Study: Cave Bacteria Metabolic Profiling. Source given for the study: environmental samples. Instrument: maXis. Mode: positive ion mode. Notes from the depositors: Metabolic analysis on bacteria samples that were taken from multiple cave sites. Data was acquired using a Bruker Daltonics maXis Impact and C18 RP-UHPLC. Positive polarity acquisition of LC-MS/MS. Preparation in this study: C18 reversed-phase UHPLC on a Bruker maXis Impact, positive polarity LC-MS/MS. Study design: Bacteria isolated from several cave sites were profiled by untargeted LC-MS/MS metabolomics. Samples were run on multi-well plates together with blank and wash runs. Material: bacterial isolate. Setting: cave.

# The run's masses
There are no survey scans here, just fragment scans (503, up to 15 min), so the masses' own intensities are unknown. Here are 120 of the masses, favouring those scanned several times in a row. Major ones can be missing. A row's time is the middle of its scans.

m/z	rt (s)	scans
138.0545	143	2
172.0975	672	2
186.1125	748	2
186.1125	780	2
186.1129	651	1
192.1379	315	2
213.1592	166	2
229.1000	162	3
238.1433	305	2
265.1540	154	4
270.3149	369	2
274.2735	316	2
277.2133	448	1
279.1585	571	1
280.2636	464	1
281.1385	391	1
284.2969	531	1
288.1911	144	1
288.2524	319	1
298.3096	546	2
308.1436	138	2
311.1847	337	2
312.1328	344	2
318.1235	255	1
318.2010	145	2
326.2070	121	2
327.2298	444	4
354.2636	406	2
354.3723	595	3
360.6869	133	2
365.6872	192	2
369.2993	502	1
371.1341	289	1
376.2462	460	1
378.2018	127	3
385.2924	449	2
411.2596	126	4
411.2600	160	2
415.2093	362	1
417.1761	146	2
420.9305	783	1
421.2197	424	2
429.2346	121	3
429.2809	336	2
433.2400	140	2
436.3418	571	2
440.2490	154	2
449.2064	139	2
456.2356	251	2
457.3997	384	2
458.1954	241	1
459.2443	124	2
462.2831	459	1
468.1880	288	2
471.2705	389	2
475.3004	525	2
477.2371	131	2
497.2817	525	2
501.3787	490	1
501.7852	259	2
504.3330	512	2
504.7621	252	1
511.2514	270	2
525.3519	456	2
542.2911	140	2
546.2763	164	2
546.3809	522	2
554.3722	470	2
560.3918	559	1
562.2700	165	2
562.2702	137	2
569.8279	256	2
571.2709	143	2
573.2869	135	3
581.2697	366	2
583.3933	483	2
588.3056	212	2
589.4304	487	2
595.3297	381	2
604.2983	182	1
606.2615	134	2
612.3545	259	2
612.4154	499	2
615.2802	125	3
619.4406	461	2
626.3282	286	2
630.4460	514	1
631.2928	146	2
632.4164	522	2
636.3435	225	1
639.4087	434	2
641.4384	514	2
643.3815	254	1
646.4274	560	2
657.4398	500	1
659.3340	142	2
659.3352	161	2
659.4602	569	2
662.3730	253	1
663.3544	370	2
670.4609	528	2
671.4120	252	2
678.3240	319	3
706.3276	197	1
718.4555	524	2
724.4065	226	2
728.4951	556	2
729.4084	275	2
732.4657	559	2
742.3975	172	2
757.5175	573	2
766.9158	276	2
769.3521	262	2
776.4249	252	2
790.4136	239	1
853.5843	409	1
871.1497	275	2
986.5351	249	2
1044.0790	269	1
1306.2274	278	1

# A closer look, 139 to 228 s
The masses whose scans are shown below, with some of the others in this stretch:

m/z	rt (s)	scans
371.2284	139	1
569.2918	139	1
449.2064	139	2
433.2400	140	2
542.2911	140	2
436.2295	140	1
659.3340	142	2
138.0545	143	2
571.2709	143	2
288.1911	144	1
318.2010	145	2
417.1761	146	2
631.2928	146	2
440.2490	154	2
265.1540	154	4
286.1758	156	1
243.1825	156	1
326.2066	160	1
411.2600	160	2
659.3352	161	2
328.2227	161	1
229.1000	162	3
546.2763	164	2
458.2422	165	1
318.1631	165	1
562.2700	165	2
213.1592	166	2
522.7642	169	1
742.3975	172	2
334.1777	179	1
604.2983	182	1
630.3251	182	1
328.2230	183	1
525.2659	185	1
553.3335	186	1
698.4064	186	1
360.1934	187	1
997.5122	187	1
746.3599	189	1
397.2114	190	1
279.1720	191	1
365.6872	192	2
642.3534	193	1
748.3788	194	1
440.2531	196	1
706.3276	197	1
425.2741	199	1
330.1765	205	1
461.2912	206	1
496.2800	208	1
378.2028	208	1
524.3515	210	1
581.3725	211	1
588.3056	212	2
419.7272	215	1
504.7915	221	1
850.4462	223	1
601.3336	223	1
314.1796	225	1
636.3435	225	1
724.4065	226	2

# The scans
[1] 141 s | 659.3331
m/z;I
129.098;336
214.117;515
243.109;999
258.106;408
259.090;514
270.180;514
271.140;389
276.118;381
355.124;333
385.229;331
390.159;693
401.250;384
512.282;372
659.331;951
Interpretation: Likely formula C27H46N8O11 ([M+H]+, ion C27H47N8O11+). A better scan would help confirm this.
Structure candidates for C27H46N8O11 [M+H]+, most likely first: CCC(C)C(N)C(=O)NCC(=O)NC(C(=O)NC(CC(N)=O)C(=O)NC(CCC(N)=O)C(=O)NC(CCC(=O)O)C(=O)O)C(C)C (in silico) 13%; something else 87%

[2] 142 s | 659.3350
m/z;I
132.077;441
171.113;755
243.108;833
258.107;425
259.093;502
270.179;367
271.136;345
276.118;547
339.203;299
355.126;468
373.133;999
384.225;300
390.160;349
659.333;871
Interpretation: Assigned ions: 171.113 C8H15N2O2+, 132.077 C4H10N3O2+. Likely formula C27H46N8O11 ([M+H]+, ion C27H47N8O11+). Likely class: Polypeptides.

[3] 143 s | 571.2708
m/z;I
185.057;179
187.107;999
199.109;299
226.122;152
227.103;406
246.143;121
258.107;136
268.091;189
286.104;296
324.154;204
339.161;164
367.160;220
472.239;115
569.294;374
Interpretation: Tentative composition C24H39N6O10+. A better scan would help confirm this.

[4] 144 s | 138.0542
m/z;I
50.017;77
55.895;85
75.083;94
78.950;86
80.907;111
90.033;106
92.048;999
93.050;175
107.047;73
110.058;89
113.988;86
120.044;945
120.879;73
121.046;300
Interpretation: Precursor loses H2O to 120.044, CH2O2 to 92.048. Tentative composition C7H8NO2+. May be an in-source fragment.

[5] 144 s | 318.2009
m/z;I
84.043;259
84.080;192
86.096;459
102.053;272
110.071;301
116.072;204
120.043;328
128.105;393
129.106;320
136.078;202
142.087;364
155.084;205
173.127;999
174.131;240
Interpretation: Likely formula C14H27N3O5 ([M+H]+, ion C14H28N3O5+). A better scan would help confirm this.
Structure candidates for C14H27N3O5 [M+H]+, most likely first: Ser-Ile-Val, CCC(C)C(NC(=O)C(N)CO)C(=O)NC(C(=O)O)C(C)C 6%; Ser-Leu-Val, CC(C)CC(NC(=O)C(N)CO)C(=O)NC(C(=O)O)C(C)C 5%; Leu-Ser-Val, CC(C)CC(N)C(=O)NC(CO)C(=O)NC(C(=O)O)C(C)C 3%; something else 86%

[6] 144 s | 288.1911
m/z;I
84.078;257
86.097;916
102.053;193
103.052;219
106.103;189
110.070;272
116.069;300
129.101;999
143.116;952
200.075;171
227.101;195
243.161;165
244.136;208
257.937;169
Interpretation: Composition C13H26N3O4+; not identified further. A better scan would help confirm this. Much of the strong signal is not assigned to this ion.

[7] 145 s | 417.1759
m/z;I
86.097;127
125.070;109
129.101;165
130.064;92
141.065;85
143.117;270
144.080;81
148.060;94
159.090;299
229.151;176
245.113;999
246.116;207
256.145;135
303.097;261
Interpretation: Tentatively O=C(O)CC(NC(=O)C(Cc1c[nH]c2ccccc12)NC(=O)C1CCCN1)C(=O)O or a related isomer (C20H24N4O6, [M+H]+). A better scan would help confirm this.

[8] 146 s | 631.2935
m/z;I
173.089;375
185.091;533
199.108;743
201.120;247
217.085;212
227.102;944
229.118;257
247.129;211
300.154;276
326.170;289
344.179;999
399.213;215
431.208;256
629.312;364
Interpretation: Likely formula C26H42N6O12 ([M+H]+, ion C26H43N6O12+). Likely class: Polypeptides.

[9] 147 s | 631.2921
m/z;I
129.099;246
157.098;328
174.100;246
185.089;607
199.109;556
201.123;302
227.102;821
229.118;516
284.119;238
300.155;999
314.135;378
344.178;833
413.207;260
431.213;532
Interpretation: Likely formula C26H42N6O12 ([M+H]+, ion C26H43N6O12+). A better scan would help confirm this.

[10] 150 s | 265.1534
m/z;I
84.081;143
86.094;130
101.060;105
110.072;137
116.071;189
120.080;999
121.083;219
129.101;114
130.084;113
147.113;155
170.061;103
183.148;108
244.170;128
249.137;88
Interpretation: Likely formula C14H20N2O3 ([M+H]+, ion C14H21N2O3+). A better scan would help confirm this.
Structure candidates for C14H20N2O3 [M+H]+, most likely first: 2-(4-aminopentanoylamino)-3-phenylpropanoic acid, CC(N)CCC(=O)NC(Cc1ccccc1)C(=O)O 5%; Phenamide, CC(C)(N)CC(=O)NC(Cc1ccccc1)C(=O)O 5%; 2-(3-aminopentanoylamino)-3-phenylpropanoic acid, CCC(N)CC(=O)NC(Cc1ccccc1)C(=O)O 4%; Valylphenylalanine, CC(C)C(N)C(=O)NC(Cc1ccccc1)C(=O)O 3%; 2-(5-aminopentanoylamino)-3-phenylpropanoic acid, NCCCCC(=O)NC(Cc1ccccc1)C(=O)O 3%; something else 80%

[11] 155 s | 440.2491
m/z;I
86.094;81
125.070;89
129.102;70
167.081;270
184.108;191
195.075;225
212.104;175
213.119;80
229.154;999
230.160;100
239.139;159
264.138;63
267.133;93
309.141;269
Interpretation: Likely formula C20H33N5O6 ([M+H]+, ion C20H34N5O6+).

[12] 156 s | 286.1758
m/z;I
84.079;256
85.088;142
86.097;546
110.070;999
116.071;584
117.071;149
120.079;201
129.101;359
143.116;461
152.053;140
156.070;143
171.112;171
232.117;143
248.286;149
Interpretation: Likely formula C13H23N3O4 ([M+H]+, ion C13H24N3O4+). A better scan would help confirm this.
Structure candidates for C13H23N3O4 [M+H]+, most likely first: Gly-Leu-Pro, CC(C)CC(NC(=O)CN)C(=O)N1CCCC1C(=O)O 10%; CC(C)CC(N)C(=O)NCC(=O)N1CCCC1C(=O)O 8%; Gly-Ile-Pro, CCC(C)C(NC(=O)CN)C(=O)N1CCCC1C(=O)O 8%; Val-Ala-Pro, CC(NC(=O)C(N)C(C)C)C(=O)N1CCCC1C(=O)O 6%; Ala-Val-Pro, CC(N)C(=O)NC(C(=O)N1CCCC1C(=O)O)C(C)C 5%; something else 63%

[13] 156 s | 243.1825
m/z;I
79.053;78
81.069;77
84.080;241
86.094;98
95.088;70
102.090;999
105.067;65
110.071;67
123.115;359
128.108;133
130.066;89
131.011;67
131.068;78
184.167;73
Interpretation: By mass alone: 84.080 C5H10N+. Often a marker: 84.080 (lysine or pipecolate immonium); isomers are possible. Candidate ion formulas, none certain: C11H23N4O2+, score 0.09.

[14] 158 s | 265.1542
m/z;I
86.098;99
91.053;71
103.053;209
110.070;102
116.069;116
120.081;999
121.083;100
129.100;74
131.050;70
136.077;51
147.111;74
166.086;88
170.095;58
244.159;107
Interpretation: Peaks explained: 120.081 C8H10N+, 116.069 C5H10NO2+, 103.053 C8H7+. Likely formula C14H20N2O3 ([M+H]+, ion C14H21N2O3+). Likely class: Carboxylic acids and derivatives.

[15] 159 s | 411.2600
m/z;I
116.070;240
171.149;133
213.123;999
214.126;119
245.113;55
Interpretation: Peaks explained: 213.123 C10H17N2O3+, 171.149 C9H19N2O+, 116.070 C5H10NO2+. Likely CC(C)C(N)C(=O)NC(C(=O)N1CCCC1C(=O)N1CCCC1C(=O)O)C(C)C or a close isomer (C20H34N4O5, [M+H]+). Likely class: Polypeptides.

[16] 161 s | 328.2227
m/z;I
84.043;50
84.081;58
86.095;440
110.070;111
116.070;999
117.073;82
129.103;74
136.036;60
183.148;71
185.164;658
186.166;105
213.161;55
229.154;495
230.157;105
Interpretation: Fragment formulas: 229.154 C11H21N2O3+, 185.164 C10H21N2O+, 116.070 C5H10NO2+. Likely formula C16H29N3O4 ([M+H]+, ion C16H30N3O4+). Likely class: Carboxylic acids and derivatives.
Structure candidates for C16H29N3O4 [M+H]+, most likely first: Val-Leu-Pro, CC(C)CC(NC(=O)C(N)C(C)C)C(=O)N1CCCC1C(=O)O 25%; Val-Ile-Pro, CCC(C)C(NC(=O)C(N)C(C)C)C(=O)N1CCCC1C(=O)O 10%; something else 65%

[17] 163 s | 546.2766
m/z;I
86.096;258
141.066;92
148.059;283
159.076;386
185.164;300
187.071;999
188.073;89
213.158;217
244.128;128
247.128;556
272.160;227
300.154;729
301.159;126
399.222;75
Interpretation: Assigned ions: 247.128 C10H19N2O5+, 187.071 C7H11N2O4+, 159.076 C6H11N2O3+. Likely formula C23H39N5O10 ([M+H]+, ion C23H40N5O10+).

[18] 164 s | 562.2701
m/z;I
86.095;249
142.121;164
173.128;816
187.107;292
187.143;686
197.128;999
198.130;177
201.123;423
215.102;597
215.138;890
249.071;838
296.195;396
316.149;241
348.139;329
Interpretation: Fragment formulas: 215.138 C10H19N2O3+, 197.128 C10H17N2O2+. Likely formula C23H39N5O11 ([M+H]+, ion C23H40N5O11+).

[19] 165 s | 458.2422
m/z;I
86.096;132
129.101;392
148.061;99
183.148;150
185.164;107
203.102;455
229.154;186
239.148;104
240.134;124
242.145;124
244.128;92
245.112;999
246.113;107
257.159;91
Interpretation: By mass alone: 86.096 C5H12N+.

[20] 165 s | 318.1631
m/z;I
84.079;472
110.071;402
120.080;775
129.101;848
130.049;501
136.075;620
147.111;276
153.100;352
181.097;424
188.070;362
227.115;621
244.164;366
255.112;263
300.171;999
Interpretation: Precursor loses C2H2O3 to 244.164. By mass alone: 84.079 C5H10N+. Often a marker: 84.079 (lysine or pipecolate immonium); isomers are possible.

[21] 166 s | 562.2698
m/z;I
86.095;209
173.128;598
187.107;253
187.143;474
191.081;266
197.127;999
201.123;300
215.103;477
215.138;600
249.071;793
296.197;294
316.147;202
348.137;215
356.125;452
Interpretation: Likely formula C23H39N5O11 ([M+H]+, ion C23H40N5O11+). A better scan would help confirm this.

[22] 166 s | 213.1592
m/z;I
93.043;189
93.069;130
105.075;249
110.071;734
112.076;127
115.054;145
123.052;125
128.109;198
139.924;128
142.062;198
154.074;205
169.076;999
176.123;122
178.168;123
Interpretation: No confident match or formula.

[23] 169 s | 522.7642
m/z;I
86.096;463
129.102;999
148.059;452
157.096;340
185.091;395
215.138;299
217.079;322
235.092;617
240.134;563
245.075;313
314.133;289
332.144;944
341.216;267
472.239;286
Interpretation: By mass alone: 86.096 C5H12N+. Often a marker: 86.096 (leucine or isoleucine immonium); isomers are possible.

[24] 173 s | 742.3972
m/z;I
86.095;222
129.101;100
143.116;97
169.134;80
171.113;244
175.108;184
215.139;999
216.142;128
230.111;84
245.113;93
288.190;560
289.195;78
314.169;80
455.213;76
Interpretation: Likely formula C33H55N7O12 ([M+H]+, ion C33H56N7O12+). A better scan would help confirm this.
Structure candidates for C33H55N7O12 [M+H]+, most likely first: CCC(C)C(NC(=O)C(CCC(=O)O)NC(=O)CNC(=O)C1CCCN1C(=O)C(N)C(C)C)C(=O)NC(C(=O)NC(CCC(=O)O)C(=O)O)C(C)C 49%; CC(C)CC(NC(=O)C(CCC(=O)O)NC(=O)CNC(=O)C1CCCN1C(=O)C(N)C(C)C)C(=O)NC(C(=O)NC(CCC(=O)O)C(=O)O)C(C)C (in silico) 3%; something else 48%

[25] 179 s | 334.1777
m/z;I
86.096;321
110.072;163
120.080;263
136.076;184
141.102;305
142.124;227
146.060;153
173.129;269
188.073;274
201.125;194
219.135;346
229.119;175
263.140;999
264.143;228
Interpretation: Tentatively Ala-Pro-Phe, CC(N)C(=O)N1CCCC1C(=O)NC(Cc1ccccc1)C(=O)O or a related isomer (C17H23N3O4, [M+H]+).

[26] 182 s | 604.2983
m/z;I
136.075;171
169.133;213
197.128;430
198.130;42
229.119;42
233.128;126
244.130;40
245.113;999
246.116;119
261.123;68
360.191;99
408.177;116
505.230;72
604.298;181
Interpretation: Likely formula C29H41N5O9 ([M+H]+, ion C29H42N5O9+). Likely class: Polypeptides.
Structure candidates for C29H41N5O9 [M+H]+, most likely first: CC(C)C(N)C(=O)N1CCCC1C(=O)NC(Cc1ccc(O)cc1)C(=O)N1CCCC1C(=O)NC(CCC(=O)O)C(=O)O (in silico) 22%; something else 78%

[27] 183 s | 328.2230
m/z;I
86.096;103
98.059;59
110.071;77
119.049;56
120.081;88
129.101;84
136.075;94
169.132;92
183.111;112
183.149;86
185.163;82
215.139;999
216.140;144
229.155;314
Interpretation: Likely formula C16H29N3O4 ([M+H]+, ion C16H30N3O4+).
Structure candidates for C16H29N3O4 [M+H]+, most likely first: Ile-Pro-Val, CCC(C)C(N)C(=O)N1CCCC1C(=O)NC(C(=O)O)C(C)C 28%; Leu-Pro-Val, CC(C)CC(N)C(=O)N1CCCC1C(=O)NC(C(=O)O)C(C)C 14%; Diprotin B, CC(C)CC(NC(=O)C1CCCN1C(=O)C(N)C(C)C)C(=O)O 8%; CCC(C)C(NC(=O)C1CCCN1C(=O)C(N)C(C)C)C(=O)O 6%; something else 44%

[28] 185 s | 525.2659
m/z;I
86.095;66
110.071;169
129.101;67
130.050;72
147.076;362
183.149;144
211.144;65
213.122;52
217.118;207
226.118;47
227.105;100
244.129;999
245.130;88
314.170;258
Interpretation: Tentative composition C23H37N6O8+.

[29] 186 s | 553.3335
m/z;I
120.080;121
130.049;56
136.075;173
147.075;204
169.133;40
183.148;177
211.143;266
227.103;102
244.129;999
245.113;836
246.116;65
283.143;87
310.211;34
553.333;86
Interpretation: Tentatively CC(C)CC(N)C(=O)N1CCCC1C(=O)NC(C(=O)N1CCCC1C(=O)NC(CCC(N)=O)C(=O)O)C(C)C or a related isomer (C26H44N6O7, [M+H]+).

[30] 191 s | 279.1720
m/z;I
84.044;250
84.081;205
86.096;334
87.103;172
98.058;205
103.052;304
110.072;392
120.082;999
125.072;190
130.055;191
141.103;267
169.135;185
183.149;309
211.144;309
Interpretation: Likely formula C15H22N2O3 ([M+H]+, ion C15H23N2O3+). A better scan would help confirm this.

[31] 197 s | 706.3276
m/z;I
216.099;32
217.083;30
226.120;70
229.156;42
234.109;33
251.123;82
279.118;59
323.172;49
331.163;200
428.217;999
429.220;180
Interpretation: Likely formula C32H47N7O9S ([M+H]+, ion C32H48N7O9S+). Likely class: Polypeptides.
Structure candidates for C32H47N7O9S [M+H]+, most likely first: CSCCC(N)C(=O)NC(Cc1ccccc1)C(=O)N1CCCC1C(=O)N1CCCC1C(=O)NC(CCC(N)=O)C(=O)NC(CO)C(=O)O (in silico) 21%; something else 79%

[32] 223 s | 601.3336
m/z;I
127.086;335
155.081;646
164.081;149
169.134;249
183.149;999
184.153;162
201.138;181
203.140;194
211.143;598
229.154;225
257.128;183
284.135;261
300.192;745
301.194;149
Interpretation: Likely formula C30H44N6O7 ([M+H]+, ion C30H45N6O7+). Likely class: Polypeptides.

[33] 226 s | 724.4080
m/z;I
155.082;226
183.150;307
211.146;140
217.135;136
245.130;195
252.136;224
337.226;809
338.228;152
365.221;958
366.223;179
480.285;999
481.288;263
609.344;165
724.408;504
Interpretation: Likely formula C37H53N7O8 ([M+H]+, ion C37H54N7O8+). Likely class: Polypeptides.
Structure candidates for C37H53N7O8 [M+H]+, most likely first: CCC(C)C(NC(=O)C1CCCN1C(=O)CNC(=O)C1CCCN1C(=O)C(Cc1ccccc1)NC(=O)C1CCCN1)C(=O)N1CCCC1C(=O)O (in silico) 15%; CC(C)CC(NC(=O)C1CCCN1C(=O)CNC(=O)C1CCCN1C(=O)C(Cc1ccccc1)NC(=O)C1CCCN1)C(=O)N1CCCC1C(=O)O (in silico) 3%; something else 82%

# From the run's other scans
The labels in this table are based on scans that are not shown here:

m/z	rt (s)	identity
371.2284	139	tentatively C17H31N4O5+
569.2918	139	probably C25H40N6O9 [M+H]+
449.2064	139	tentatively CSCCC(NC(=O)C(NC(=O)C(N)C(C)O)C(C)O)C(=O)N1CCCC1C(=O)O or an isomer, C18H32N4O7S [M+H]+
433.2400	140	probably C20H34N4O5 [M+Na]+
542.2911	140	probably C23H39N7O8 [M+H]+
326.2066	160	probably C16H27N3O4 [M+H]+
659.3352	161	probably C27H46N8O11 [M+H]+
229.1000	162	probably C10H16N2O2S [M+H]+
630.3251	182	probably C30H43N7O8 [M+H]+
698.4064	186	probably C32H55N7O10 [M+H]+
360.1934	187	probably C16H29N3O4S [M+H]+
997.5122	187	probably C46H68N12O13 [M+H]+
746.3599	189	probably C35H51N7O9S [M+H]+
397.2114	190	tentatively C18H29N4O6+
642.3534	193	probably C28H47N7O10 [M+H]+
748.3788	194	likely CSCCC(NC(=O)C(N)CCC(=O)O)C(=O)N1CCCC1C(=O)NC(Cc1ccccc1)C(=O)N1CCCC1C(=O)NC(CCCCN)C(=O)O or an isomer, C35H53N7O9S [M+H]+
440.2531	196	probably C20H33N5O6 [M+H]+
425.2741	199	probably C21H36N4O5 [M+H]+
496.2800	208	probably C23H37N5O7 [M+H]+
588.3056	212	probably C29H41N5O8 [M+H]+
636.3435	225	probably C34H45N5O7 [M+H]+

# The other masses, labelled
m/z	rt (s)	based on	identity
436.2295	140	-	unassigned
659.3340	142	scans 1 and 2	probably C27H46N8O11 [M+H]+
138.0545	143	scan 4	tentatively C7H8NO2+
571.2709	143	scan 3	tentatively C24H39N6O10+
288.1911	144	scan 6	probably C13H26N3O4+ (the spectrum may be mixed)
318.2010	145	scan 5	probably C14H27N3O5 [M+H]+
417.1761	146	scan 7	tentatively O=C(O)CC(NC(=O)C(Cc1c[nH]c2ccccc12)NC(=O)C1CCCN1)C(=O)O or an isomer, C20H24N4O6 [M+H]+
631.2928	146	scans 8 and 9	probably C26H42N6O12 [M+H]+
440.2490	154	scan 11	probably C20H33N5O6 [M+H]+
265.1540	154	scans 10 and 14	probably C14H20N2O3 [M+H]+
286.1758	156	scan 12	probably C13H23N3O4 [M+H]+
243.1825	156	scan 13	unassigned
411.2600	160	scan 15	likely CC(C)C(N)C(=O)NC(C(=O)N1CCCC1C(=O)N1CCCC1C(=O)O)C(C)C or an isomer, C20H34N4O5 [M+H]+
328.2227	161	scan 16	probably C16H29N3O4 [M+H]+
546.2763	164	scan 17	probably C23H39N5O10 [M+H]+
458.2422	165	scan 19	unassigned
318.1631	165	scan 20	unassigned
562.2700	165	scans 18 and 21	probably C23H39N5O11 [M+H]+
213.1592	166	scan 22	unassigned
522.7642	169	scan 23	unassigned
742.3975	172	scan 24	probably C33H55N7O12 [M+H]+
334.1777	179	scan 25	tentatively Ala-Pro-Phe or an isomer, C17H23N3O4 [M+H]+
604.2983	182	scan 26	probably C29H41N5O9 [M+H]+
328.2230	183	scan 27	probably C16H29N3O4 [M+H]+
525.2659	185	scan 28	tentatively C23H37N6O8+
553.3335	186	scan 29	tentatively CC(C)CC(N)C(=O)N1CCCC1C(=O)NC(C(=O)N1CCCC1C(=O)NC(CCC(N)=O)C(=O)O)C(C)C or an isomer, C26H44N6O7 [M+H]+
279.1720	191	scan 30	probably C15H22N2O3 [M+H]+
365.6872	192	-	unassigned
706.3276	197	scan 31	probably C32H47N7O9S [M+H]+
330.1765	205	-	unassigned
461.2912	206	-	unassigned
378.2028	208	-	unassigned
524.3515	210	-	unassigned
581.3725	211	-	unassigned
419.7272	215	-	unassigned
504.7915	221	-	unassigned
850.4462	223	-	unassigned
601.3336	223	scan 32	probably C30H44N6O7 [M+H]+
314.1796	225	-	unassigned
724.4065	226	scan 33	probably C37H53N7O8 [M+H]+